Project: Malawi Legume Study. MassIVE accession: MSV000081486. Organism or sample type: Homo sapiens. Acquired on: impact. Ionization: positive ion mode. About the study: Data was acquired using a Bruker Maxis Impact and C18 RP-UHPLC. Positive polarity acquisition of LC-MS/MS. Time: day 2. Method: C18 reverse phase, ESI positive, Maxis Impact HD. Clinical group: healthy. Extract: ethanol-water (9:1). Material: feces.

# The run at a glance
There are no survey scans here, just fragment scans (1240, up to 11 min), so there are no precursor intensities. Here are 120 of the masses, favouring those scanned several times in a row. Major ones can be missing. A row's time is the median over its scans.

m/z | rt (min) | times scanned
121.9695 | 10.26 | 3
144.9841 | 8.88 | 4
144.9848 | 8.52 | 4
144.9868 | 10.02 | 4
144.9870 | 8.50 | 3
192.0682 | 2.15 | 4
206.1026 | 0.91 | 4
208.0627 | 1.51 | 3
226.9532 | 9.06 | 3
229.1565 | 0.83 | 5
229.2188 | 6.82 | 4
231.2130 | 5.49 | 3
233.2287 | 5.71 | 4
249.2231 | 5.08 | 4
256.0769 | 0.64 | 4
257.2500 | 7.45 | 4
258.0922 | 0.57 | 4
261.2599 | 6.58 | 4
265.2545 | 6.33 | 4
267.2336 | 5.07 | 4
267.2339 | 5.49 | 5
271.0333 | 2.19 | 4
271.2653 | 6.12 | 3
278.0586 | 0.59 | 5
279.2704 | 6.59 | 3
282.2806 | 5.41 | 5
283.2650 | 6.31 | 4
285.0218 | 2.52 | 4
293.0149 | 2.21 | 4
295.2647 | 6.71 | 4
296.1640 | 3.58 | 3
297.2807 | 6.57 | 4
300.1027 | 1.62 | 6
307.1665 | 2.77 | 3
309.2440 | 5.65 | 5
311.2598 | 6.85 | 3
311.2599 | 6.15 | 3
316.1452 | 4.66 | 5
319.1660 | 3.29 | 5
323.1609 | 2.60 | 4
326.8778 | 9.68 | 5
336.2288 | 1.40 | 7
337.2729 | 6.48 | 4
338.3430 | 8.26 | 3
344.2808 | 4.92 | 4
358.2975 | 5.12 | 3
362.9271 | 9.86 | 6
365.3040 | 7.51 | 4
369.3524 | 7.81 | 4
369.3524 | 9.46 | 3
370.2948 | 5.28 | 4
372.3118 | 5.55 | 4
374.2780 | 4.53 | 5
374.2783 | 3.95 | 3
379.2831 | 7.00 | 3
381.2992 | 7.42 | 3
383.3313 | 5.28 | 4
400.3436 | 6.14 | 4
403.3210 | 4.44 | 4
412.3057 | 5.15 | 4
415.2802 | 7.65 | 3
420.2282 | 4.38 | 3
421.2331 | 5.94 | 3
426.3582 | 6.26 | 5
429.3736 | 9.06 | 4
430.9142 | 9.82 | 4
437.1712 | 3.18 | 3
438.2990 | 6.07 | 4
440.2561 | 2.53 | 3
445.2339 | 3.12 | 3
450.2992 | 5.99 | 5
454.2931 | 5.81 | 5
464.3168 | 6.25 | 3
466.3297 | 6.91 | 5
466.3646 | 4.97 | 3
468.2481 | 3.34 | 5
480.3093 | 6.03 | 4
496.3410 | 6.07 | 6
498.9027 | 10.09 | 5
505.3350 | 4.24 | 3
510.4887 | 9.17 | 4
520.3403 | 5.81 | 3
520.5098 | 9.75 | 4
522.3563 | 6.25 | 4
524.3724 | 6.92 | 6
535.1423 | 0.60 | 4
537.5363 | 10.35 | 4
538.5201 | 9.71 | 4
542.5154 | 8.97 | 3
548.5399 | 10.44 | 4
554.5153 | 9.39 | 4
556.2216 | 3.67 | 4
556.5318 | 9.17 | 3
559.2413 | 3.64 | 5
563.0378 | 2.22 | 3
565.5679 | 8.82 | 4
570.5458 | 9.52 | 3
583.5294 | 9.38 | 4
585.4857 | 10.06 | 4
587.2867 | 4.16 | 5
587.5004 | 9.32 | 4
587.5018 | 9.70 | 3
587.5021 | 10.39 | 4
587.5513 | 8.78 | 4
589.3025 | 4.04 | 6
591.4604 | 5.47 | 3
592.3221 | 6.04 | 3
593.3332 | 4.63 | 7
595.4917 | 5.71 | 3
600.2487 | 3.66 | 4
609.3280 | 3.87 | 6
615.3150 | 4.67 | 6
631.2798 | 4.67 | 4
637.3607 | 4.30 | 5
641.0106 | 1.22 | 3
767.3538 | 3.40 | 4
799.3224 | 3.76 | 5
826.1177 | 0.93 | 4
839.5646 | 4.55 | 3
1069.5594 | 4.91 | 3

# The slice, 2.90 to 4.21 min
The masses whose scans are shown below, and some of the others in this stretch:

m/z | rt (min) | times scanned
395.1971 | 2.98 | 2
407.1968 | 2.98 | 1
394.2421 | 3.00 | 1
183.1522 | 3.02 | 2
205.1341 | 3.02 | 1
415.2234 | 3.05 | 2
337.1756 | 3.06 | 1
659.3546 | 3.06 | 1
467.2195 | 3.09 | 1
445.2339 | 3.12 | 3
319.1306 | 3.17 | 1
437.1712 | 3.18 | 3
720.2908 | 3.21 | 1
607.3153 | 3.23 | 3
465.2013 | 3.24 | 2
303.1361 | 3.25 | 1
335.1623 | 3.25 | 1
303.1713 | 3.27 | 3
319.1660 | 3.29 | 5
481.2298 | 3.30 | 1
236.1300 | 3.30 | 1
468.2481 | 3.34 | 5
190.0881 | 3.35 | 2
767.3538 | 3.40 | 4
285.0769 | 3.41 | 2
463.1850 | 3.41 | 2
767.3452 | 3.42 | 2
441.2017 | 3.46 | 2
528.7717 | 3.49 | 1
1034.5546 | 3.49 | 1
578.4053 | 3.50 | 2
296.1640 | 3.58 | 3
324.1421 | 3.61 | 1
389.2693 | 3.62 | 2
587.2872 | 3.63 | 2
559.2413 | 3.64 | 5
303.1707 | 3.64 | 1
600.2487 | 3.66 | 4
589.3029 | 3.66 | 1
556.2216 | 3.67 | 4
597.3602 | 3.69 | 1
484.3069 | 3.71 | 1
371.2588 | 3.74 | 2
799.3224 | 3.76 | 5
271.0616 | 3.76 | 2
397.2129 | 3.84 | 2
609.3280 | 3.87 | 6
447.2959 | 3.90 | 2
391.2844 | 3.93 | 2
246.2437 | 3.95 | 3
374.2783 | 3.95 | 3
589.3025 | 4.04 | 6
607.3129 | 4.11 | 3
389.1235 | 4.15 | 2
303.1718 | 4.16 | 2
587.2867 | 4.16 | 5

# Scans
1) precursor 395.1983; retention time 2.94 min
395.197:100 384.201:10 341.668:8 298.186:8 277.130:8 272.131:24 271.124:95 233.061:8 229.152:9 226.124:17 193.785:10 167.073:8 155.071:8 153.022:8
Ion formula probably C23H27N2O4+. A better scan would help confirm this.

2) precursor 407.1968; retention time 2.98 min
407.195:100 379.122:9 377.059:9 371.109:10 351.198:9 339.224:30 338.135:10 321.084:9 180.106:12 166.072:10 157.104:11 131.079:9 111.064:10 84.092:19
Ion formula probably C22H28N2NaO4+. This ion alone may not settle the call.

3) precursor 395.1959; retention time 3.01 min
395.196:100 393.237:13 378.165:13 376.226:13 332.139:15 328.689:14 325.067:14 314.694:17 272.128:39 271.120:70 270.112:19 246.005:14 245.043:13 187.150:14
Ion formula probably C23H27N2O4+.

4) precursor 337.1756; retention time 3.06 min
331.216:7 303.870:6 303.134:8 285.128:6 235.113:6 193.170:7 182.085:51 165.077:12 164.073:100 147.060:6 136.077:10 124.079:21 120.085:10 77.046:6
Ion formula probably C17H25N2O5+. A better scan would help confirm this.

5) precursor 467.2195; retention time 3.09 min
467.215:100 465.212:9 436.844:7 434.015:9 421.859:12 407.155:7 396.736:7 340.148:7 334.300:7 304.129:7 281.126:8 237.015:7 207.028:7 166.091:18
Ion formula probably C24H32N2NaO6+. This ion alone may not settle the call.

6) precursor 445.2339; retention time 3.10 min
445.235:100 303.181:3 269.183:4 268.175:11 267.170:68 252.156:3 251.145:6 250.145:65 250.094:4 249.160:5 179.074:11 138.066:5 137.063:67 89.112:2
[M+H]+ of C24H32N2O6; best candidate, uncertain: JBIR-94, COc1cc(CCC(=O)NCCCCNC(=O)CCc2ccc(O)c(OC)c2)ccc1O. (p = 0.65). Likely class: Phenols.
Possible structures for C24H32N2O6 [M+H]+ (probability): JBIR-94, COc1cc(CCC(=O)NCCCCNC(=O)CCc2ccc(O)c(OC)c2)ccc1O: 65%; other: 35%
Assigned peaks: m/z 249.160 C14H21N2O2+; m/z 250.145 C14H20NO3+; m/z 251.145 C18H19O+; m/z 267.170 C14H23N2O3+; m/z 303.181 C15H27O6+; m/z 445.235 C24H33N2O6+ precursor

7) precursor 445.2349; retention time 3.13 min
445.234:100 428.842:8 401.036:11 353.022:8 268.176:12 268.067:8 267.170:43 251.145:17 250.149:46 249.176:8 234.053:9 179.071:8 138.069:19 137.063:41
Ion formula probably C24H33N2O6+. A better scan would help confirm this.

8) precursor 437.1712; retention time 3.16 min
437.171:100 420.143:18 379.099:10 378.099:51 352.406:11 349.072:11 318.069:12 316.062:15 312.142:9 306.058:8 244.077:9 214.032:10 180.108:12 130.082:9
Ion formula probably C24H25N2O6+. A better scan would help confirm this.

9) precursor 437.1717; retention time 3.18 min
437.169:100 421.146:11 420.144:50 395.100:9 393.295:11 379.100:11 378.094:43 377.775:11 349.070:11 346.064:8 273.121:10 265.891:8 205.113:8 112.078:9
Ion formula probably C24H25N2O6+. A better scan would help confirm this.

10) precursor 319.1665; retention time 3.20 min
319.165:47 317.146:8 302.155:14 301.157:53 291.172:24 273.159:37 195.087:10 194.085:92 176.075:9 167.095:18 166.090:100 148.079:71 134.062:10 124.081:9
The ion is C17H23N2O4+. A better scan would help confirm this. Much of the strong signal is not assigned to this ion.

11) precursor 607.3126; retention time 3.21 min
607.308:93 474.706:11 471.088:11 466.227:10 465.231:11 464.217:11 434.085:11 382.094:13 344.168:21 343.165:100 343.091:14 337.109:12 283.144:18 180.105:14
Ion formula probably C33H43N4O7+. (p = 0.59).
Assigned peaks: m/z 283.144 C17H19N2O2+; m/z 337.109 C20H17O5+; m/z 343.091 C17H15N2O6+; m/z 343.165 C19H23N2O4+; m/z 382.094 C20H16NO7+; m/z 464.217 C26H30N3O5+; m/z 607.308 C33H43N4O7+ precursor

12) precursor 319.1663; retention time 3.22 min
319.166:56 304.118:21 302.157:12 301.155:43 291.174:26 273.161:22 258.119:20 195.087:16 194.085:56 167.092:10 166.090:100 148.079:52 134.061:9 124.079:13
The ion is C17H23N2O4+. A better scan would help confirm this. Much of the strong signal is not assigned to this ion.

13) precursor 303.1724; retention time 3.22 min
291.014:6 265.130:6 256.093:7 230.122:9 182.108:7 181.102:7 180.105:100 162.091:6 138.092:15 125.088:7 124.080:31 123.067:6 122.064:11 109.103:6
The ion is C17H23N2O3+. A better scan would help confirm this. Much of the strong signal is not assigned to this ion.

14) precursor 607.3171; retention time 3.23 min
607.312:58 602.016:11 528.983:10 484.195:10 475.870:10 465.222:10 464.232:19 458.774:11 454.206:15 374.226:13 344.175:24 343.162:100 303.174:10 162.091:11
Ion formula probably C33H43N4O7+. A better scan would help confirm this. (p = 0.73).
Assigned peaks: m/z 162.091 C10H12NO+; m/z 303.174 C22H23O+; m/z 343.162 C14H23N4O6+; m/z 344.175 C22H22N3O+; m/z 374.226 C17H32N3O6+; m/z 464.232 C30H30N3O2+; m/z 607.312 C33H43N4O7+ precursor

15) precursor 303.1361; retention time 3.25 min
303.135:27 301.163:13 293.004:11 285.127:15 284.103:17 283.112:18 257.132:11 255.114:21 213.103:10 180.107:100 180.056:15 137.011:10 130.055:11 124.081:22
Ion formula probably C16H19N2O4+. A better scan would help confirm this. Much of the strong signal is not assigned to this ion.

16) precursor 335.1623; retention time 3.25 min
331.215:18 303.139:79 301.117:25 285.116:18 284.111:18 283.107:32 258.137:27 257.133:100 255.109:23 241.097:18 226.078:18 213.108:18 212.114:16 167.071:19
Ion formula probably C17H23N2O5+. A better scan would help confirm this. Much of the strong signal is not assigned to this ion.

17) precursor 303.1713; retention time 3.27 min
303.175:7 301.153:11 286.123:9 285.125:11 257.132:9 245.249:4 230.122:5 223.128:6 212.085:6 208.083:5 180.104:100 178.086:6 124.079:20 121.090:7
Ion formula probably C17H23N2O3+. Much of the strong signal is not assigned to this ion.

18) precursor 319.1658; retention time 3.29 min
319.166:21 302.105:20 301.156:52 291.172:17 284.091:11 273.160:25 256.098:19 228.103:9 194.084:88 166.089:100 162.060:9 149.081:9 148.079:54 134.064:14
Ion formula probably C17H23N2O4+. A better scan would help confirm this. Much of the strong signal is not assigned to this ion.

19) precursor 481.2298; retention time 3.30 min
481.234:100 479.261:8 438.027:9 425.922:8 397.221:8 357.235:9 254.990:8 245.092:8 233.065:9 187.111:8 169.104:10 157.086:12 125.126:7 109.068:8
Ion formula probably C25H34N2NaO6+. This ion alone may not settle the call.

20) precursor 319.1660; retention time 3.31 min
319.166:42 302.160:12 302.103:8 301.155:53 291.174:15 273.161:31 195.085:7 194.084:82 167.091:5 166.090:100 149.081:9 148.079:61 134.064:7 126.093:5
The ion is C17H23N2O4+. A better scan would help confirm this. Much of the strong signal is not assigned to this ion.

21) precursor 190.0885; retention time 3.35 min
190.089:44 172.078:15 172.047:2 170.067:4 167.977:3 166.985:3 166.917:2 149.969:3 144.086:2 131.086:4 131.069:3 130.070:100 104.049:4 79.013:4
Ion formula probably C8H16NO2S+. A better scan would help confirm this. (p = 0.69).
Assigned peaks: m/z 104.049 C7H6N+; m/z 130.070 C6H12NS+ (C2H4O2 lost); m/z 190.089 C8H16NO2S+ precursor

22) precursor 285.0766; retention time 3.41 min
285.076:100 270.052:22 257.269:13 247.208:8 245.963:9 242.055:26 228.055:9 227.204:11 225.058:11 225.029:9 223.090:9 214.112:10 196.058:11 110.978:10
Ion formula probably C16H13O5+.

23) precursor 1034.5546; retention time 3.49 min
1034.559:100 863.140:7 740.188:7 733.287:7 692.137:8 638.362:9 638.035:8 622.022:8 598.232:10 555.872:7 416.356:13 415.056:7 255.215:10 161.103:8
Tomatine, CC1CCC2(NC1)OC1CC3C4CCC5CC(OC6OC(CO)C(OC7OC(CO)C(O)C(OC8OCC(O)C(O)C8O)C7OC7OC(CO)C(O)C(O)C7O)C(O)C6O)CCC5(C)C4CCC3(C)C1C2C or a close isomer (C50H83NO21, [M+H]+).

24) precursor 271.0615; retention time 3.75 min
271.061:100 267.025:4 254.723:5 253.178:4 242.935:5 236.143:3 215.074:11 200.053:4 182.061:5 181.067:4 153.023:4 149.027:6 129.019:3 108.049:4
Ion formula probably C15H11O5+. A better scan would help confirm this.

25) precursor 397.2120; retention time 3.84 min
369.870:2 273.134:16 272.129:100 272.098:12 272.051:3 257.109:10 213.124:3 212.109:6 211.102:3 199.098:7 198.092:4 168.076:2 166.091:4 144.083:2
Ion C23H29N2O4+, likely [M+H]+ of C23H28N2O4; structure open. (p = 0.80).
Assigned peaks: m/z 198.092 C13H12NO+; m/z 199.098 C10H15O4+; m/z 212.109 C14H14NO+; m/z 272.129 C16H18NO3+

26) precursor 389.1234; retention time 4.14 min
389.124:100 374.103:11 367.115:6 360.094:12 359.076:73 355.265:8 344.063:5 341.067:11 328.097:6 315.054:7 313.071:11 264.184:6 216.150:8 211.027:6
Ion C20H21O8+, likely [M+H]+ of C20H20O8; structure open. (p = 0.87). Likely class: Flavonoids.
Assigned peaks: m/z 313.071 C17H13O6+ (C3H8O2 lost); m/z 341.067 C18H13O7+; m/z 359.076 C18H15O8+ (C2H6 lost); m/z 389.124 C20H21O8+ precursor

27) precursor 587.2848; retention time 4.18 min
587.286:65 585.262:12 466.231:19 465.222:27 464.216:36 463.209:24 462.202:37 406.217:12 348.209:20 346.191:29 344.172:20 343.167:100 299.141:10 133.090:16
Ion C33H39N4O6+, likely [M+H]+ of C33H38N4O6; structure open. (p = 0.89).
Possible structures for C33H38N4O6 [M+H]+ (probability): C=CC1=C(C)C(Cc2[nH]c(C=c3[nH]c(=CC4=NC(=O)C(C)C4=CC)c(C)c3CCC(=O)O)c(CCC(=O)O)c2C)NC1=O: 45%; other: 55%
Assigned peaks: m/z 346.191 C22H24N3O+; m/z 348.209 C22H26N3O+; m/z 406.217 C29H28NO+; m/z 462.202 C26H28N3O5+; m/z 463.209 C28H31O6+; m/z 464.216 C26H30N3O5+; m/z 466.231 C26H32N3O5+; m/z 587.286 C33H39N4O6+ precursor

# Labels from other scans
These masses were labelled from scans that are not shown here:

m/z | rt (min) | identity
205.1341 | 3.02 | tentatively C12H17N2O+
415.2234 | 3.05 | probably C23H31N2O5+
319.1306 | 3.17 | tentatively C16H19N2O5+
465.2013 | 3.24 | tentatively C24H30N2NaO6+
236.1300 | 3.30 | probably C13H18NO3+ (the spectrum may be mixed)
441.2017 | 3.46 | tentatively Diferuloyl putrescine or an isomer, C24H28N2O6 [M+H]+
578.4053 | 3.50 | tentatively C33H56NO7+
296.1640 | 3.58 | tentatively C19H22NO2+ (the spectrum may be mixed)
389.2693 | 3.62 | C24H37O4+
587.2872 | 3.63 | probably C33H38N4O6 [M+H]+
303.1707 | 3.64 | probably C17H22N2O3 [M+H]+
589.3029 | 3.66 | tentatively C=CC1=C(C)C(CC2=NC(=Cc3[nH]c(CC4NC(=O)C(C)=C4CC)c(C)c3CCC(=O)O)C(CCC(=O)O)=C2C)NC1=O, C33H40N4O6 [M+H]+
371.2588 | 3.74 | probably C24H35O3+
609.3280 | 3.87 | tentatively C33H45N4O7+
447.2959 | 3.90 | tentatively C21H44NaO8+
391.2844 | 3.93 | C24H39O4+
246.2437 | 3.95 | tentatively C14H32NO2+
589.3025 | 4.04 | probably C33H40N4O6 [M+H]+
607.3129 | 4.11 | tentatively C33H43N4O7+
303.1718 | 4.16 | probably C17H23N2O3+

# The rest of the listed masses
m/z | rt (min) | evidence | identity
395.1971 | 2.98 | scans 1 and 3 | tentatively C23H27N2O4+
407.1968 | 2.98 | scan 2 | tentatively C22H28N2NaO4+
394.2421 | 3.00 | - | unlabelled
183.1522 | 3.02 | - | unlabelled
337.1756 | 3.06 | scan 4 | tentatively C17H25N2O5+
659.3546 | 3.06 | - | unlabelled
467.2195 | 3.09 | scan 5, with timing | probably [M+Na]+ of the molecule that gives 445.2339 (tentatively JBIR-94)
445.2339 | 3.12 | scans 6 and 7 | tentatively JBIR-94, C24H32N2O6 [M+H]+
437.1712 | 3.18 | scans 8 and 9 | tentatively C24H25N2O6+
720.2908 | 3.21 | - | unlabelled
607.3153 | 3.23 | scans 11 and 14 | tentatively C33H43N4O7+
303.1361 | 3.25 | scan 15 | tentatively C16H19N2O4+ (the spectrum may be mixed)
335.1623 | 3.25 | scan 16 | tentatively C17H23N2O5+ (the spectrum may be mixed)
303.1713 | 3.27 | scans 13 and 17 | probably C17H23N2O3+ (the spectrum may be mixed)
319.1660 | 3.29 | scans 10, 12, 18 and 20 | probably C17H23N2O4+ (the spectrum may be mixed)
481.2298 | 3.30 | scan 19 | tentatively C25H34N2NaO6+
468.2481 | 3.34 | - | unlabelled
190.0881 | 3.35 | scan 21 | tentatively C8H16NO2S+
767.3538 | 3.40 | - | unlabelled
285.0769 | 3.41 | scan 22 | tentatively C16H13O5+
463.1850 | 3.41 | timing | probably [M+Na]+ of the molecule that gives 441.2017 (tentatively Diferuloyl putrescine or an isomer)
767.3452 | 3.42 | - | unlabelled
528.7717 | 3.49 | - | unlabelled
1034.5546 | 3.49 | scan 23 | likely Tomatine or an isomer, C50H83NO21 [M+H]+
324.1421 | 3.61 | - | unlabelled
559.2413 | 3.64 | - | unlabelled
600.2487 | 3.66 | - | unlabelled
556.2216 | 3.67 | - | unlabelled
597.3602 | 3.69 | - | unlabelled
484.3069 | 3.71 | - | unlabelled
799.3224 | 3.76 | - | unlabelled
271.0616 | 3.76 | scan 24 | tentatively C15H11O5+
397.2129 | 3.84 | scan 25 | probably C23H28N2O4 [M+H]+
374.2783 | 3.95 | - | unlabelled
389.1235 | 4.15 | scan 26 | probably C20H20O8 [M+H]+
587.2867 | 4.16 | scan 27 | probably C33H38N4O6 [M+H]+

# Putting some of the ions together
- At 3.12 min, 2 masses probably come from one molecule, tentatively JBIR-94 (C24H32N2O6): 445.2339 [M+H]+ and 467.2195 [M+Na]+.
- At 3.46 min, 2 masses probably come from one molecule, tentatively Diferuloyl putrescine or an isomer (C24H28N2O6): 441.2017 [M+H]+ and 463.1850 [M+Na]+.